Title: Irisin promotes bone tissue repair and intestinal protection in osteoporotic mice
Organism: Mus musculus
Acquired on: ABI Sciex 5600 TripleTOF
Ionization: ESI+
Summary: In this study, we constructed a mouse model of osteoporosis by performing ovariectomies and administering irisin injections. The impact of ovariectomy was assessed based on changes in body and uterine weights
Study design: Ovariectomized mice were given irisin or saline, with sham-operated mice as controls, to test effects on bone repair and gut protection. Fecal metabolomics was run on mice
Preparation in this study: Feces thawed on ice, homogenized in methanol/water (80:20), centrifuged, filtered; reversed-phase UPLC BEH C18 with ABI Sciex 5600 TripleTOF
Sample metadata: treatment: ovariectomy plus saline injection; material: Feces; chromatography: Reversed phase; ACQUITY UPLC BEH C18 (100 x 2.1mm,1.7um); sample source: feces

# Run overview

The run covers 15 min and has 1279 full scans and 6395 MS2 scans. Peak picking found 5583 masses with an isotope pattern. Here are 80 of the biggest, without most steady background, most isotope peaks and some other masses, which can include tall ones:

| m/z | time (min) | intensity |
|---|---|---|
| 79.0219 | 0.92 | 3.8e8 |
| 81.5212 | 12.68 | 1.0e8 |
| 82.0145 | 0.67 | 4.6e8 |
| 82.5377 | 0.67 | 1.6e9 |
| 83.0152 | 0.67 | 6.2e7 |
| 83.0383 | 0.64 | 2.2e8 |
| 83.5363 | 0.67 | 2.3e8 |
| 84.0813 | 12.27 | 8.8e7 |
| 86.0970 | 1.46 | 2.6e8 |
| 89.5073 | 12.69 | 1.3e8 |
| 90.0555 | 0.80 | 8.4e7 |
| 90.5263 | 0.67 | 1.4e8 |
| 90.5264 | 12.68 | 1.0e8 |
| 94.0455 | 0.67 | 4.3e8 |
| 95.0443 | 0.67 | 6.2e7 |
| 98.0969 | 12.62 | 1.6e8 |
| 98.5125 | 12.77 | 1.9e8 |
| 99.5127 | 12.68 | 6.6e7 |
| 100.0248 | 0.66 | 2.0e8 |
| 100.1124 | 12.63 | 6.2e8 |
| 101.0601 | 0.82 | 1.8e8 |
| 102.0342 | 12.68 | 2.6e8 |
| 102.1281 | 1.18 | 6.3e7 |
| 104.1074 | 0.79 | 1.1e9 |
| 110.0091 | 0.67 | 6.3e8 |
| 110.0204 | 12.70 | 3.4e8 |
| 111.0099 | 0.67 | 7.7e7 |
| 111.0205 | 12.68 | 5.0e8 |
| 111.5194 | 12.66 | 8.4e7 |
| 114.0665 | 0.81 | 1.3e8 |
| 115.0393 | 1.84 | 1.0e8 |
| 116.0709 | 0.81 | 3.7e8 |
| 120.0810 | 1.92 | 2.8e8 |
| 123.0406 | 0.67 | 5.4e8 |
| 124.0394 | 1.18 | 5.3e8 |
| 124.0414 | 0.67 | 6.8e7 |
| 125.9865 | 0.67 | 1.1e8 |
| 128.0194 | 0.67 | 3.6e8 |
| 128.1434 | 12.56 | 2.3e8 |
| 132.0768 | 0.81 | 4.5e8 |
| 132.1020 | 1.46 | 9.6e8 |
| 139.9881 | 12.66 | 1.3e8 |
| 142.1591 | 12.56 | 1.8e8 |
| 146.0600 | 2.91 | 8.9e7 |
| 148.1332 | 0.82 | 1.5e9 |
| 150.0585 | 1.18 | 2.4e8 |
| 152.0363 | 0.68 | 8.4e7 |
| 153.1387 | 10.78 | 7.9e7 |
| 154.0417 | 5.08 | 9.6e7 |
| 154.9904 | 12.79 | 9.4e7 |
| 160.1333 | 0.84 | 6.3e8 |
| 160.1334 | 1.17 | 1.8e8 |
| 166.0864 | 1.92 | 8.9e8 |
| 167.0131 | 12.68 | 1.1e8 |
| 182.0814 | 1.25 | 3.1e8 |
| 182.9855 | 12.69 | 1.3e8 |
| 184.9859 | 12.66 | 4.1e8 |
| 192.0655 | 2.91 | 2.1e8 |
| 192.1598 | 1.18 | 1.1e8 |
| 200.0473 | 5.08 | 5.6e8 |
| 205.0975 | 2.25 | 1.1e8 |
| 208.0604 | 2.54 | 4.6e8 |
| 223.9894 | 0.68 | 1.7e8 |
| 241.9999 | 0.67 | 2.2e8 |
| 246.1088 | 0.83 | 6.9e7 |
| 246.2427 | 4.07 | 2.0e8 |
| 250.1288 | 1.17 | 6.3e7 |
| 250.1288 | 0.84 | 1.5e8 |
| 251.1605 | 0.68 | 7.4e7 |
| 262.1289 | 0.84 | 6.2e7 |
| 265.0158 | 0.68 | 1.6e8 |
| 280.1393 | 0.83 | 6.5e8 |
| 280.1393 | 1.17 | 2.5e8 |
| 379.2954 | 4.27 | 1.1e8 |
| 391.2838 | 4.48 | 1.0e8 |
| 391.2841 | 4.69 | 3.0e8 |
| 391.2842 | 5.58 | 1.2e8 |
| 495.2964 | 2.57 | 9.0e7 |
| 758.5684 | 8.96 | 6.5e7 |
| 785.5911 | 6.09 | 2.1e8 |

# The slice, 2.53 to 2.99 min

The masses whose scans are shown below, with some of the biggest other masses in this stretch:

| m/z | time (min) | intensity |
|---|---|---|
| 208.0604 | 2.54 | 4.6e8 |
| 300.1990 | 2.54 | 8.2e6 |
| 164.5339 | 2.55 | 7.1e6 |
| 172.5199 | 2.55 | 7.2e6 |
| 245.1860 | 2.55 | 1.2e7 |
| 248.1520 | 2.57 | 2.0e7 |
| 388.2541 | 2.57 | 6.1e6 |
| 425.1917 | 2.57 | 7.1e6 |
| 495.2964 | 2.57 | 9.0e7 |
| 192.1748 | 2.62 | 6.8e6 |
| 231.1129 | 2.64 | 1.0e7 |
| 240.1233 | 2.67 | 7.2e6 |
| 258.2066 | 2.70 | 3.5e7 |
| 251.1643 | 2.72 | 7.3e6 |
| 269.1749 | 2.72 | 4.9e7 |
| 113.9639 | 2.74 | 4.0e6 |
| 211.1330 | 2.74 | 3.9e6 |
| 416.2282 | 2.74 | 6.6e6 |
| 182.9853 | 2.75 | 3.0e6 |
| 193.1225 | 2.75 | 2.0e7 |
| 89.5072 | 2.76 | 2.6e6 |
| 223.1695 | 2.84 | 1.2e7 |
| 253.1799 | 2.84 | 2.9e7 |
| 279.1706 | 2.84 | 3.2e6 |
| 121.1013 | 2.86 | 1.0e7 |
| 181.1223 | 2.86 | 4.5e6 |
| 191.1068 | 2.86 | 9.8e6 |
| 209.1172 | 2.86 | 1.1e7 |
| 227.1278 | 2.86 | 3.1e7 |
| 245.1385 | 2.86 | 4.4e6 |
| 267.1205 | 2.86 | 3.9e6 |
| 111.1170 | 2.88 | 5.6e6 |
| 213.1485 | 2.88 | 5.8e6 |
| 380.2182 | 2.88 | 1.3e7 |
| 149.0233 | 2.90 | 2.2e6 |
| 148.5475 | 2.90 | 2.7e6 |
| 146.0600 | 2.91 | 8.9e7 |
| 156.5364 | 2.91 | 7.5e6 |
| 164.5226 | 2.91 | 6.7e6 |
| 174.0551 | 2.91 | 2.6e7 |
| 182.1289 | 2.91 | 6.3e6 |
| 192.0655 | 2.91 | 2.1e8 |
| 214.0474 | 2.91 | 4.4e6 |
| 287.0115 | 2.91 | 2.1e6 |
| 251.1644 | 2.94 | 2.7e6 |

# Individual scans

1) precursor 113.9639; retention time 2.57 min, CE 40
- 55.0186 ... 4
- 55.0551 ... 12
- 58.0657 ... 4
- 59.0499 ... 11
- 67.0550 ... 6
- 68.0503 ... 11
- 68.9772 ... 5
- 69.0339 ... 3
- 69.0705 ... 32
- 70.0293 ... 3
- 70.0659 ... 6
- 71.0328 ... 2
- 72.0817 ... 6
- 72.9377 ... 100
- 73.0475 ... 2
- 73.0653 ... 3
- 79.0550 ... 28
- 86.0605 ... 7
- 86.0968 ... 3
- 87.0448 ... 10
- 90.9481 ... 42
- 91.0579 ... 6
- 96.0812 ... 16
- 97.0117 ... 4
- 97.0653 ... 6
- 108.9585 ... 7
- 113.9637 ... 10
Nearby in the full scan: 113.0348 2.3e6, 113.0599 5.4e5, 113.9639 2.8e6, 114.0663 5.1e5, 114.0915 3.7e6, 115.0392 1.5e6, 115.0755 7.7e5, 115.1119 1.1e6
Reads as iron adduct ion (FeC2H4NO+). The spectrum may be mixed.

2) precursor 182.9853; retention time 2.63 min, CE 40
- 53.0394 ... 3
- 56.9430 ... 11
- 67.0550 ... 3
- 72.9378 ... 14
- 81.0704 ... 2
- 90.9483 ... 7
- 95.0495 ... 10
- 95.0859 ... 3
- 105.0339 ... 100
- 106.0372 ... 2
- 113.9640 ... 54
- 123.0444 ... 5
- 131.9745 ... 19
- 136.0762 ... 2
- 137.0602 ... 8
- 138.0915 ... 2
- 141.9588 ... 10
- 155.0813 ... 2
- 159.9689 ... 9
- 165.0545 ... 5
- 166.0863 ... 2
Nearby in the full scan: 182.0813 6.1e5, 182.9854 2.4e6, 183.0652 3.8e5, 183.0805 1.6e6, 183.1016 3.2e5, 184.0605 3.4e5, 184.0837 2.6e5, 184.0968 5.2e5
Reads as inorganic or metal-containing ion. The spectrum may be mixed.

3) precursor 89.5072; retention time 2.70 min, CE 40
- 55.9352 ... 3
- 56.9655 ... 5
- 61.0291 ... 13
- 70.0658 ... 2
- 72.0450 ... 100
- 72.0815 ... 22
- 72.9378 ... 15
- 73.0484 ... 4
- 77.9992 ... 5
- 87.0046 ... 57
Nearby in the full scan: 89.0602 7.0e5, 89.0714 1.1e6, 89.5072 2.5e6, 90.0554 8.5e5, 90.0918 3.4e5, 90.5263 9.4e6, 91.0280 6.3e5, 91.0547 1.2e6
No confident formula. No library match. The spectrum may be mixed.

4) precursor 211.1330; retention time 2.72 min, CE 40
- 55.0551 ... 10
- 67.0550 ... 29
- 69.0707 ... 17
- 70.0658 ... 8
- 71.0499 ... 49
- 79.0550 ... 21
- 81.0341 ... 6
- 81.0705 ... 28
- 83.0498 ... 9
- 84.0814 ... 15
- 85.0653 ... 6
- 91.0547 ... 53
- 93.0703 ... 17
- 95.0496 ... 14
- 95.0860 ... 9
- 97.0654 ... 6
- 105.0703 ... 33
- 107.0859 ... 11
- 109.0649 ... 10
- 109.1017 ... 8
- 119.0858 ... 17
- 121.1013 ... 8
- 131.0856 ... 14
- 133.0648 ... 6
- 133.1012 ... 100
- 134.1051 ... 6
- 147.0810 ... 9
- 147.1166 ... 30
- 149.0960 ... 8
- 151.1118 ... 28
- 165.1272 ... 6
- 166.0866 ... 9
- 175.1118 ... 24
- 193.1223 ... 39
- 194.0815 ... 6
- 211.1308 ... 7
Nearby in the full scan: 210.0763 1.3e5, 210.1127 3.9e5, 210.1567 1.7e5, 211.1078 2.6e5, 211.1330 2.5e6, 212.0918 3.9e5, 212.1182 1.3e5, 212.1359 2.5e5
Assigned ions: 193.1223 C12H17O2+, 133.1012 C10H13+, 91.0547 C7H7+, 71.0499 C4H7O+. [M+H]+, C12H18O3, C(=CCC1C(=O)CCC1CC(=O)O)CC, Jasmonic acid [level 2]

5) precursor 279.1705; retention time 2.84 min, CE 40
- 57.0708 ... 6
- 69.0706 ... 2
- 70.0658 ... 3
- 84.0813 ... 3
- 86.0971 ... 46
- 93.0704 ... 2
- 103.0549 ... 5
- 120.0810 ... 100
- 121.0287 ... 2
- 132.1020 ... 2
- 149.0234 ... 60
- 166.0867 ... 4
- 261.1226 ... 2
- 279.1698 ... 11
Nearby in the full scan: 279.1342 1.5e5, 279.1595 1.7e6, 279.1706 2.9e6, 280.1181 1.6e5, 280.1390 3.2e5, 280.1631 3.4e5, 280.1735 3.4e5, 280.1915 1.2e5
Assigned ions: 149.0234 C8H5O3+, 120.0810 C8H10N+, 103.0549 C8H7+, 86.0971 C5H12N+, 57.0708 C4H9+. Likely formula C15H22N2O3 ([M+H]+, ion C15H23N2O3+). Class: Carboxylic acids and derivatives.
Candidates for C15H22N2O3 [M+H]+, with the chance of each: H-Leu-Phe-OH, CC(C)CC(N)C(=O)NC(Cc1ccccc1)C(=O)O (0.12); H-Phe-Leu-OH, CC(C)CC(NC(=O)C(N)Cc1ccccc1)C(=O)O (0.06); H-Ile-Phe, CCC(C)C(N)C(=O)NC(Cc1ccccc1)C(=O)O (0.05); Phenylalanylisoleucine, CCC(C)C(NC(=O)C(N)Cc1ccccc1)C(=O)O (0.03); other (0.74)

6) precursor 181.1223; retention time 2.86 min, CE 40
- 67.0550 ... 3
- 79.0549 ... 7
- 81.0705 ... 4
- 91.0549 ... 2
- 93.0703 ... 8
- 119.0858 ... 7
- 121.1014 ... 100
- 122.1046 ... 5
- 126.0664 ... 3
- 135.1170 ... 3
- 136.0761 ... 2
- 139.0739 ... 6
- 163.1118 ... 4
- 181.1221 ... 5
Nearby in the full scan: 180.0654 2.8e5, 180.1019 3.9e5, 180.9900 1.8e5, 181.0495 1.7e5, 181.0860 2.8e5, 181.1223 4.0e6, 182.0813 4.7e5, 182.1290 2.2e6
Neutral losses: C2H4O2 to 121.1014. Likely formula C11H16O2 ([M+H]+, ion C11H17O2+).

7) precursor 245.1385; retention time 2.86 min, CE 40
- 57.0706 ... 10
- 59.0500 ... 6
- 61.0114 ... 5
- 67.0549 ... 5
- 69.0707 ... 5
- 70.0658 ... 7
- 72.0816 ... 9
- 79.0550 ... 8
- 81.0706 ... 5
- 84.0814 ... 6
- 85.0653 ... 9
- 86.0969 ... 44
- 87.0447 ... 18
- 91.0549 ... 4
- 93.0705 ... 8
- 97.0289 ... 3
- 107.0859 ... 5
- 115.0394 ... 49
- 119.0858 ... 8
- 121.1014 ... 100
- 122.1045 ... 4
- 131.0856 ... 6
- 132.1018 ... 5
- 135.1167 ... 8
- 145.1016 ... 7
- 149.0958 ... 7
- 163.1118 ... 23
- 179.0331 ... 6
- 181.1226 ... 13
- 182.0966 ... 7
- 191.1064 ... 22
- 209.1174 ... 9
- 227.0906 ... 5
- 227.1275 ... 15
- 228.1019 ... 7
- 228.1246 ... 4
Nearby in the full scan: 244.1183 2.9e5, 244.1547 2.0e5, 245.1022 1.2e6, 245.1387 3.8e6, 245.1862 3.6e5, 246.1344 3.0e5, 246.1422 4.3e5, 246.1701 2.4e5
Neutral losses: 3 H2O to 191.1064, CH2O2 + H2O to 181.1226. Small ions: 121.1014 C9H13+, 115.0394 C5H7O3+, 87.0447 C4H7O2+, 86.0969 C5H12N+, 57.0706 C4H9+. Often a marker: 86.0969 (leucine or isoleucine immonium); isomers are possible. No confident formula. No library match.

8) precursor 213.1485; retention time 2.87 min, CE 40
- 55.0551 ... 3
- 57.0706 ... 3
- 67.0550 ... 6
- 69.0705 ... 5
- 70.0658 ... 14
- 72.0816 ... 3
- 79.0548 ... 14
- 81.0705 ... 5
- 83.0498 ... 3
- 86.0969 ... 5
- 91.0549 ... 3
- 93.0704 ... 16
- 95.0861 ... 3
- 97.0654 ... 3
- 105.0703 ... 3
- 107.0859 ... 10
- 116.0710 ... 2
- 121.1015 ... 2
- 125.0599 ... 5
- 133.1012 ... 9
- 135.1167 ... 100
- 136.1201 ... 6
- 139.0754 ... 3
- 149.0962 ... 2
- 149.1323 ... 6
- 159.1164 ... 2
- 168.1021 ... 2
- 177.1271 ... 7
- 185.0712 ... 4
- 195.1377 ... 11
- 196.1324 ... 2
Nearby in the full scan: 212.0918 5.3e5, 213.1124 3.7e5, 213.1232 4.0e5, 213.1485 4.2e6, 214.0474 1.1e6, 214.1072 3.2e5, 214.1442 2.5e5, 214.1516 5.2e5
Neutral losses: H2O to 195.1377. Small ions: 135.1167 C10H15+, 107.0859 C8H11+, 93.0704 C7H9+, 79.0548 C6H7+, 67.0550 C5H7+. No confident formula. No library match.

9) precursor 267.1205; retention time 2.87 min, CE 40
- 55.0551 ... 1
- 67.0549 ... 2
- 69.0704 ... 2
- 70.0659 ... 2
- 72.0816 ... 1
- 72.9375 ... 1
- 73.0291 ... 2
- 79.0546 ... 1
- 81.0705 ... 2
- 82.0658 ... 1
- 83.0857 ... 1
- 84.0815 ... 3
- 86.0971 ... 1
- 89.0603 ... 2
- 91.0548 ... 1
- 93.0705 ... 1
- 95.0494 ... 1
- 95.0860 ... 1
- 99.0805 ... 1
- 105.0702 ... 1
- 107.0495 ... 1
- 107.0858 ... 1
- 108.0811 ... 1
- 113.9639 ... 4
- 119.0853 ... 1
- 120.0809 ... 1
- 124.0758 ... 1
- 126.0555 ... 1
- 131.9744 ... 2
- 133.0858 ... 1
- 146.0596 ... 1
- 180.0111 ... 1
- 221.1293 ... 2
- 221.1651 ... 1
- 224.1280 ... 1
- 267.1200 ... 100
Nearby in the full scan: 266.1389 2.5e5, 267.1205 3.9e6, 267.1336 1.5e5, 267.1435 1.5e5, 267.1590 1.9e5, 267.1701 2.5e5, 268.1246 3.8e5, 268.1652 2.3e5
Small ions: 89.0603 C4H9O2+, 84.0815 C5H10N+, 81.0705 C6H9+, 73.0291 C3H5O2+, 69.0704 C5H9+. Often a marker: 89.0603 (polyethylene glycol unit), 84.0815 (lysine or pipecolate immonium); isomers are possible. No confident formula. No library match.

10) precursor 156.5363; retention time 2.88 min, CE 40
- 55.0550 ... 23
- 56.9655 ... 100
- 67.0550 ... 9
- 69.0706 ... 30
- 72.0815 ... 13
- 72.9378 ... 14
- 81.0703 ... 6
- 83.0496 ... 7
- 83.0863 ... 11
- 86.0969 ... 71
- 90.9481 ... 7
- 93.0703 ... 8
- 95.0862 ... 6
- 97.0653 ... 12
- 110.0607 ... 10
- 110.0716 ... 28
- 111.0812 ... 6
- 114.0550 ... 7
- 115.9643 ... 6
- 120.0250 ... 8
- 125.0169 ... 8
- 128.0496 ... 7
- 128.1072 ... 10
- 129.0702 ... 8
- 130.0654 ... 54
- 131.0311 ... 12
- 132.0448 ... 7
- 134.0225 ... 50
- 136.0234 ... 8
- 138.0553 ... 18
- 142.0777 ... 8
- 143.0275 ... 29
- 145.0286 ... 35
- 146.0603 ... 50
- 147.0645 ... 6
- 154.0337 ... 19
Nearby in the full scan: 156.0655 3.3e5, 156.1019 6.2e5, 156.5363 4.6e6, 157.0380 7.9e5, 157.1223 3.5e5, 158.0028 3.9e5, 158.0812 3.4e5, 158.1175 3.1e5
Reads as multiply charged ion. This ion alone may not settle the call.

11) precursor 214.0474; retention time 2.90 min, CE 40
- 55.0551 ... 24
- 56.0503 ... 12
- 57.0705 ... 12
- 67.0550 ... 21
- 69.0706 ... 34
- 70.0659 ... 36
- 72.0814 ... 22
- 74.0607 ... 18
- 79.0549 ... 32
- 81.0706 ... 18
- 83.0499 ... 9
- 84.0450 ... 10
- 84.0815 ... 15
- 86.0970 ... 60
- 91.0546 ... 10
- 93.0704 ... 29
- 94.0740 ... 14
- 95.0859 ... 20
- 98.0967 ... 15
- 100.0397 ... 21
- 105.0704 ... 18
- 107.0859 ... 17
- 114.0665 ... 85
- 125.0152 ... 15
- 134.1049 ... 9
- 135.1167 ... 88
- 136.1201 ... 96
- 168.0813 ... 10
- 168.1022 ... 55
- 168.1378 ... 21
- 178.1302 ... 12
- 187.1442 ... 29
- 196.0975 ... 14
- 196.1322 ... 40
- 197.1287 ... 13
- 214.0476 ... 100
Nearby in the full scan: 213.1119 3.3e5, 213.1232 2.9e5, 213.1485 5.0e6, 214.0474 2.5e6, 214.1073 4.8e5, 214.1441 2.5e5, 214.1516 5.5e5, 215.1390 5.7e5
Composition C10H9NNaO3+; not identified further. This ion alone may not settle the call. Much of the strong signal is not assigned to this ion.

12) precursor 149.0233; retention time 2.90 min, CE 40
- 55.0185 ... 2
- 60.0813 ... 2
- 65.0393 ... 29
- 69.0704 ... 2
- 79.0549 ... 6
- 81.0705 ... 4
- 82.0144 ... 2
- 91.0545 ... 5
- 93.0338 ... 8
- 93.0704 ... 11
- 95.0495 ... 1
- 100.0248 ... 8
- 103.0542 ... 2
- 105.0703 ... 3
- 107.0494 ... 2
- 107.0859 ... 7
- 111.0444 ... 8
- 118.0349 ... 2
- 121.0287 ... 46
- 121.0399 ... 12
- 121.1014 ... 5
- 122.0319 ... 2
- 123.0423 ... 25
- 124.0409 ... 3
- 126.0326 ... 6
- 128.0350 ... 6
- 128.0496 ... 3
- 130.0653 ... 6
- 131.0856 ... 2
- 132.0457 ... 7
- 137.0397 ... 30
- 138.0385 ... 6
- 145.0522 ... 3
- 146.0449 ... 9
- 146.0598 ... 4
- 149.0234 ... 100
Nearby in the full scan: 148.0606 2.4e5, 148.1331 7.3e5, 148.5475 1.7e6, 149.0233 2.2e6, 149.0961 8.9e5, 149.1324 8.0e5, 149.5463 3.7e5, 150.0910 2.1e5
Neutral losses: CO to 121.0287. Assigned product ions: 121.0287 C7H5O2+, 65.0393 C5H5+. Composition C8H5O3+; not identified further. Possibly formed in the source. The spectrum may be mixed.

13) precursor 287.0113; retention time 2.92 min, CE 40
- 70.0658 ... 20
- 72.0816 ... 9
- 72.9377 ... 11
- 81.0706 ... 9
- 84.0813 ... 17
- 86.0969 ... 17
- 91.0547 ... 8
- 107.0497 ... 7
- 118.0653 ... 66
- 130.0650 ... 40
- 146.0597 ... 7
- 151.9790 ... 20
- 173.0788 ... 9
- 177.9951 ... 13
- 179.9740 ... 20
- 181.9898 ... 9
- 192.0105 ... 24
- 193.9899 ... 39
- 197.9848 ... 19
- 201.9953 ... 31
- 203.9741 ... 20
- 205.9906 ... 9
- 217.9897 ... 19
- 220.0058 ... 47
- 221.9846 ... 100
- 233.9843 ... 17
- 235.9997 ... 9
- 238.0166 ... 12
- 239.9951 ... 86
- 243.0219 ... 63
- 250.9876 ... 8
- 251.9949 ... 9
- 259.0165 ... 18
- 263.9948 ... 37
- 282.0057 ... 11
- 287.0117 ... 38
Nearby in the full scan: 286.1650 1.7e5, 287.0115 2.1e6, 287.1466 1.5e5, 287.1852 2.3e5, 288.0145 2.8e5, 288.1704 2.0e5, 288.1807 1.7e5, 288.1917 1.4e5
Reads as iron adduct ion (FeC12H11N2O3+).

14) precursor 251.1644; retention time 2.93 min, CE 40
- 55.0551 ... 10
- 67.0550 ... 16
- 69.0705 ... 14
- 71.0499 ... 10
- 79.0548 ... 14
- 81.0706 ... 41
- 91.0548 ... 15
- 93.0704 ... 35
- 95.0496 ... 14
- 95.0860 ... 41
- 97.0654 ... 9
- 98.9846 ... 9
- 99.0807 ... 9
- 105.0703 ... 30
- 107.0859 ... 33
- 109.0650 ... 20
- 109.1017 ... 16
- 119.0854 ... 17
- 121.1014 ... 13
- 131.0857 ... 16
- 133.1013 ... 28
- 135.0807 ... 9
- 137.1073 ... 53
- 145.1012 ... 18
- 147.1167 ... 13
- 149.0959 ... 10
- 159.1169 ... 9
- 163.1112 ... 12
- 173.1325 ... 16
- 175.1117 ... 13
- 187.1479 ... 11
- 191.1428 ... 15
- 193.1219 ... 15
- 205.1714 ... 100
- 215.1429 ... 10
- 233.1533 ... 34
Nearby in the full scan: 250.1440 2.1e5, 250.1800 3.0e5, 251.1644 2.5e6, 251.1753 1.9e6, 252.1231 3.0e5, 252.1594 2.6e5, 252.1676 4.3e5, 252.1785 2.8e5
Best ion formula, uncertain: C15H23O3+. The spectrum may be mixed.

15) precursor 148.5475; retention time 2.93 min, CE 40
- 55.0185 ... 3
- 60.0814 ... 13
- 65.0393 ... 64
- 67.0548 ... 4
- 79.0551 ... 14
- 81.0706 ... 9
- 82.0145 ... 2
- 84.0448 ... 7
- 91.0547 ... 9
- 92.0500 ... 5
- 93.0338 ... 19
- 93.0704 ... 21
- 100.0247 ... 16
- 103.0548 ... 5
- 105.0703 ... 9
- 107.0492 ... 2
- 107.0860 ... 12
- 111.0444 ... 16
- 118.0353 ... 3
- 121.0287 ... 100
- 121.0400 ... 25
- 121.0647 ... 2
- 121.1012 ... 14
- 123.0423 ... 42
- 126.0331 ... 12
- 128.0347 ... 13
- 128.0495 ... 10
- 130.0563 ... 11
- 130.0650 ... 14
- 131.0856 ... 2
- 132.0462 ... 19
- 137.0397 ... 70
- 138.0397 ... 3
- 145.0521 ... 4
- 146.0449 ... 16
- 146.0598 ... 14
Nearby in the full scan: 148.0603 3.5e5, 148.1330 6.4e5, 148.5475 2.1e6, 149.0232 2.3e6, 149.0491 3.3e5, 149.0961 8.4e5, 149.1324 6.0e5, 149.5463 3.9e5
No confident formula. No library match. The spectrum may be mixed.

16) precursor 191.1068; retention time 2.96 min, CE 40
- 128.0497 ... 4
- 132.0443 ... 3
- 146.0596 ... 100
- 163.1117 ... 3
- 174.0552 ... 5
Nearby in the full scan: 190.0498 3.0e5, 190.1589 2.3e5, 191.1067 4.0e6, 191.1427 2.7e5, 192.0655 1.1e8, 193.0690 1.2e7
Composition C12H15O2+; not identified further. Possibly formed in the source. Much of the strong signal is not assigned to this ion.

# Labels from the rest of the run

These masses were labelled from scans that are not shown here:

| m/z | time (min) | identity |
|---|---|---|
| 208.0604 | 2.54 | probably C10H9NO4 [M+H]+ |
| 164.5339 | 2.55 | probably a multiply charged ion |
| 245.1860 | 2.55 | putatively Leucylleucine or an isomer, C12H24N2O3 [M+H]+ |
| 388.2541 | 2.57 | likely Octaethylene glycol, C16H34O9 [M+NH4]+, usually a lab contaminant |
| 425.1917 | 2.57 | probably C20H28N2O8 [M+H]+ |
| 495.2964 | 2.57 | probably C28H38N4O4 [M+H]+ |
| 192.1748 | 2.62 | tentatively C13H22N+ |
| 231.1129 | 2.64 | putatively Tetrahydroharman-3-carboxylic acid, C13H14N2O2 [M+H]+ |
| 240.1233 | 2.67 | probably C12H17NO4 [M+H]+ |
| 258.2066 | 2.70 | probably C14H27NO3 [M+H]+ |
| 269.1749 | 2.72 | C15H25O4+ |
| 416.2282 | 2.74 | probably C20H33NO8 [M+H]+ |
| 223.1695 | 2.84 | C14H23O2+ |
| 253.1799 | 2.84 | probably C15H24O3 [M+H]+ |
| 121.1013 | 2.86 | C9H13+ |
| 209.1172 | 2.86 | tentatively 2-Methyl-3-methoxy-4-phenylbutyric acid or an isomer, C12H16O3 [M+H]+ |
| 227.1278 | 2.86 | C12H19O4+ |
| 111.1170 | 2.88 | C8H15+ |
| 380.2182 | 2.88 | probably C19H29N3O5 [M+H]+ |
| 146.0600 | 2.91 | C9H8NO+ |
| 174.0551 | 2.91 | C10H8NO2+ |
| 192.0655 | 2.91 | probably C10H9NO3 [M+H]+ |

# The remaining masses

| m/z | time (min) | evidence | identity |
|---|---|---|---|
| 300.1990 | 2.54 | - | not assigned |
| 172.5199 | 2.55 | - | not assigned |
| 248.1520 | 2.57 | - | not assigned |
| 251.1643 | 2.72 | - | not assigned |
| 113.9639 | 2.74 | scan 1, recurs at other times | probably an iron adduct ion (perhaps background, or a peak's tail) |
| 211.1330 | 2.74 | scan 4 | putatively Jasmonic acid, C12H18O3 [M+H]+ |
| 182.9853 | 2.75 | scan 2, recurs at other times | probably an inorganic or metal-containing ion (perhaps background, or a peak's tail) |
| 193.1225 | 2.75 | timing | probably [M+H-H2O]+ of the molecule that gives 211.1330 (putatively Jasmonic acid) |
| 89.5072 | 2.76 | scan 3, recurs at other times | not assigned (perhaps background, or a peak's tail) |
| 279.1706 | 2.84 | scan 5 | probably C15H22N2O3 [M+H]+ |
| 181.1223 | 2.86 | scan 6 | probably C11H16O2 [M+H]+ |
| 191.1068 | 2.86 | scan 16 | probably C12H15O2+ (the spectrum may be mixed) |
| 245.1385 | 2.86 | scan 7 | not assigned |
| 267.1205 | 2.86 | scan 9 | not assigned |
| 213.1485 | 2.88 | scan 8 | not assigned |
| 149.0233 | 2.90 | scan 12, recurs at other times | probably C8H5O3+ (the spectrum may be mixed) (perhaps background, or a peak's tail) |
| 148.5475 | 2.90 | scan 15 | not assigned |
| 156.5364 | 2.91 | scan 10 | probably a multiply charged ion |
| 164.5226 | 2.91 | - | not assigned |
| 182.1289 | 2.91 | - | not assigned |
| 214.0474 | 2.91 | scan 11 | probably C10H9NNaO3+ (the spectrum may be mixed) |
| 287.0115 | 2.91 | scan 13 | probably an iron adduct ion |
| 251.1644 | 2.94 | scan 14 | tentatively C15H23O3+ (the spectrum may be mixed) |

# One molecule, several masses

- At 2.74 min, 2 masses probably come from one molecule, putatively Jasmonic acid (C12H18O3): 211.1330 [M+H]+ and 193.1225 [M+H-H2O]+.